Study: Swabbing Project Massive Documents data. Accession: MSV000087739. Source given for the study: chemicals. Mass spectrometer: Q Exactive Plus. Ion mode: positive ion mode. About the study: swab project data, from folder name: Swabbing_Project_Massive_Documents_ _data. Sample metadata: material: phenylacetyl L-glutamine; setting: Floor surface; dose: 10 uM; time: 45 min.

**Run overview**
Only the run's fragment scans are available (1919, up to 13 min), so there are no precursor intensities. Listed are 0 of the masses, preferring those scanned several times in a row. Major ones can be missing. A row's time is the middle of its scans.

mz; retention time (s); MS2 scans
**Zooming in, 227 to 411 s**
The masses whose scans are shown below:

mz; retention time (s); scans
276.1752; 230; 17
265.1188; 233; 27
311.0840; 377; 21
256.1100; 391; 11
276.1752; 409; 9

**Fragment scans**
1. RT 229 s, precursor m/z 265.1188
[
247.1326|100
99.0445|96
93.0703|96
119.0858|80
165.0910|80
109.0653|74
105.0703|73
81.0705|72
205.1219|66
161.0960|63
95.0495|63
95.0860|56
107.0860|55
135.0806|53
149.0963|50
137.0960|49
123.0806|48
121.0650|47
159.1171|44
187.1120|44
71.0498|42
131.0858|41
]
The ion is C13H17N2O4+. This scan alone may not settle the call. Estimated probability 0.98.
Peaks:
  m/z 165.0910 C10H13O2+
  m/z 161.0960 C11H13O+
  m/z 159.1171 C12H15+
  m/z 149.0963 C10H13O+
  m/z 137.0960 C9H13O+
  m/z 135.0806 C9H11O+
  m/z 131.0858 C10H11+
  m/z 123.0806 C8H11O+
  m/z 121.0650 C8H9O+
  m/z 119.0858 C9H11+
  m/z 109.0653 C7H9O+
  m/z 107.0860 C8H11+
  m/z 105.0703 C8H9+
  m/z 99.0445 C5H7O2+
  m/z 95.0860 C7H11+
  m/z 95.0495 C6H7O+
  m/z 93.0703 C7H9+
  m/z 81.0705 C6H9+
  m/z 71.0498 C4H7O+

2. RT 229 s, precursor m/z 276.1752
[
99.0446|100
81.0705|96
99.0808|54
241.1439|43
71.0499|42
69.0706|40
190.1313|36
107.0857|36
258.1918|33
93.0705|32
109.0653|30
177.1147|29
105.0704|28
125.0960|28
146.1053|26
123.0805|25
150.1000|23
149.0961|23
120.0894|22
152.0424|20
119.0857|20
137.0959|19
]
Best ion formula, uncertain: C20H22N+. This scan alone may not settle the call.

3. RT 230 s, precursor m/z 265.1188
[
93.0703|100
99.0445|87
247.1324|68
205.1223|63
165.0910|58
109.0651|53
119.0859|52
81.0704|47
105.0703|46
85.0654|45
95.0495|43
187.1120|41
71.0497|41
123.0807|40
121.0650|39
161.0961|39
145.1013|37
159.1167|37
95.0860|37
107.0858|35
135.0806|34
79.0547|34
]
[M+H]+ of C13H16N2O4, probably Phenylacetylglutamine, NC(=O)CCC(NC(=O)Cc1ccccc1)C(=O)O. This scan alone may not settle the call. Estimated probability 0.73.
Peaks:
  m/z 165.0910 C10H13O2+
  m/z 161.0961 C11H13O+
  m/z 159.1167 C12H15+
  m/z 145.1013 C11H13+
  m/z 135.0806 C9H11O+
  m/z 123.0807 C8H11O+
  m/z 121.0650 C8H9O+
  m/z 119.0859 C9H11+
  m/z 109.0651 C7H9O+
  m/z 107.0858 C8H11+
  m/z 105.0703 C8H9+
  m/z 99.0445 C5H7O2+
  m/z 95.0860 C7H11+
  m/z 95.0495 C6H7O+
  m/z 93.0703 C7H9+
  m/z 85.0654 C5H9O+
  m/z 81.0704 C6H9+
  m/z 79.0547 C6H7+
  m/z 71.0497 C4H7O+
Possible structures for C13H16N2O4 [M+H]+ (probability):
  Phenylacetylglutamine, NC(=O)CCC(NC(=O)Cc1ccccc1)C(=O)O 0.73
  (2-phenylacetyl) (2S)-2,5-diamino-5-oxopentanoate, NC(=O)CCC(N)C(=O)OC(=O)Cc1ccccc1 0.03
  NC(=O)CCC(NC(=O)C=CC1C=CC=C1)C(=O)O (in silico) 0.03
  other 0.21

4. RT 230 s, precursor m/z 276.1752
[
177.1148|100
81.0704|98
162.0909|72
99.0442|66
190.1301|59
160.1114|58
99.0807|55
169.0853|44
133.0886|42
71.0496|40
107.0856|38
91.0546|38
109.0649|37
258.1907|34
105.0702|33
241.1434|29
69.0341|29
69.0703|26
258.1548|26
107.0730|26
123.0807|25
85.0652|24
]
Best ion formula, uncertain: C20H22N+. This scan alone may not settle the call.

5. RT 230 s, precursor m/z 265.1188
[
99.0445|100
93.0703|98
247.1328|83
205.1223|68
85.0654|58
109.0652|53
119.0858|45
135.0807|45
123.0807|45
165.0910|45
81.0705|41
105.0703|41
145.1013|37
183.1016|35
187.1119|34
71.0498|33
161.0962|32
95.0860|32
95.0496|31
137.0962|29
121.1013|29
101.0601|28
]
[M+H]+ of C13H16N2O4, probably Phenylacetylglutamine, NC(=O)CCC(NC(=O)Cc1ccccc1)C(=O)O. Estimated probability 0.73. Likely class: Carboxylic acids and derivatives. This scan alone may not settle the call.
Peaks:
  m/z 183.1016 C10H15O3+ loss of C3H2N2O
  m/z 165.0910 C10H13O2+
  m/z 161.0962 C11H13O+
  m/z 145.1013 C11H13+
  m/z 137.0962 C9H13O+
  m/z 135.0807 C9H11O+
  m/z 123.0807 C8H11O+
  m/z 121.1013 C9H13+
  m/z 119.0858 C9H11+
  m/z 109.0652 C7H9O+
  m/z 105.0703 C8H9+
  m/z 101.0601 C5H9O2+
  m/z 99.0445 C5H7O2+
  m/z 95.0860 C7H11+
  m/z 95.0496 C6H7O+
  m/z 93.0703 C7H9+
  m/z 85.0654 C5H9O+
  m/z 81.0705 C6H9+
  m/z 71.0498 C4H7O+
Possible structures for C13H16N2O4 [M+H]+ (probability):
  Phenylacetylglutamine, NC(=O)CCC(NC(=O)Cc1ccccc1)C(=O)O 0.73
  (2-phenylacetyl) (2S)-2,5-diamino-5-oxopentanoate, NC(=O)CCC(N)C(=O)OC(=O)Cc1ccccc1 0.03
  NC(=O)CCC(NC(=O)C=CC1C=CC=C1)C(=O)O (in silico) 0.03
  other 0.21

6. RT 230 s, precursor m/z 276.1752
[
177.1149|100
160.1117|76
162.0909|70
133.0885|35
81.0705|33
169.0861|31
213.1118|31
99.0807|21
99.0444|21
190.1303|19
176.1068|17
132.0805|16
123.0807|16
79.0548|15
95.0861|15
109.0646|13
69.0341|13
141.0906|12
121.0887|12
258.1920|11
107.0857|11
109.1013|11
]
Best ion formula, uncertain: C20H22N+. This scan alone may not settle the call.

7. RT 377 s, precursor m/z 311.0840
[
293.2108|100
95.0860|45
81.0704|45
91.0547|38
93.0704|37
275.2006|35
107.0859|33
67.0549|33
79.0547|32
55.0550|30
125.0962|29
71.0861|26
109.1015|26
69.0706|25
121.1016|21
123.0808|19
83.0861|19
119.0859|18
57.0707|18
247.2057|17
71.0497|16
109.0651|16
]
Low-mass fragments fit 119.0859 C9H11+, 109.1015 C8H13+, 107.0859 C8H11+, 95.0860 C7H11+, 93.0704 C7H9+, 91.0547 C7H7+, 83.0861 C6H11+, 81.0704 C6H9+, 79.0547 C6H7+, 71.0861 C5H11+, 71.0497 C4H7O+, 69.0706 C5H9+, 67.0549 C5H7+, 57.0707 C4H9+, 55.0550 C4H7+.

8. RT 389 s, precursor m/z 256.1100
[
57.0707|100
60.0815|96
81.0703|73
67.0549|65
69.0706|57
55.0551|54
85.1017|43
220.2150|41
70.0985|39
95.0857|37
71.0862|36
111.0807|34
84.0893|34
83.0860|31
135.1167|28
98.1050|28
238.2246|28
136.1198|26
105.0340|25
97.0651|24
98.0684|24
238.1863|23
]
Best ion formula, uncertain: C13H19ClNO2+. Estimated probability 0.82.
Peaks:
  m/z 135.1167 C10H15+
  m/z 111.0807 C7H11O+
  m/z 105.0340 C7H5O+
  m/z 97.0651 C6H9O+
  m/z 95.0857 C7H11+
  m/z 85.1017 C6H13+
  m/z 83.0860 C6H11+
  m/z 81.0703 C6H9+
  m/z 71.0862 C5H11+
  m/z 69.0706 C5H9+
  m/z 67.0549 C5H7+
  m/z 60.0815 C3H10N+
  m/z 57.0707 C4H9+
  m/z 55.0551 C4H7+

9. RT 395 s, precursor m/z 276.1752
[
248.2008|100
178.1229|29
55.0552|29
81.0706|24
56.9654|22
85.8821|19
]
Best ion formula, uncertain: C20H22N+. This scan alone may not settle the call.

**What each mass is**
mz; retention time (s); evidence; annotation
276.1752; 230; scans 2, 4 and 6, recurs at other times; tentatively C20H22N+ (perhaps background, or a peak's tail)
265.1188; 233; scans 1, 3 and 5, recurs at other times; likely Phenylacetylglutamine, C13H16N2O4 [M+H]+ (perhaps background, or a peak's tail)
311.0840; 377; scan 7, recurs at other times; unassigned (perhaps background, or a peak's tail)
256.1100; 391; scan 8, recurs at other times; tentatively C13H19ClNO2+ (perhaps background, or a peak's tail)
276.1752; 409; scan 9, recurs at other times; tentatively C20H22N+ (perhaps background, or a peak's tail)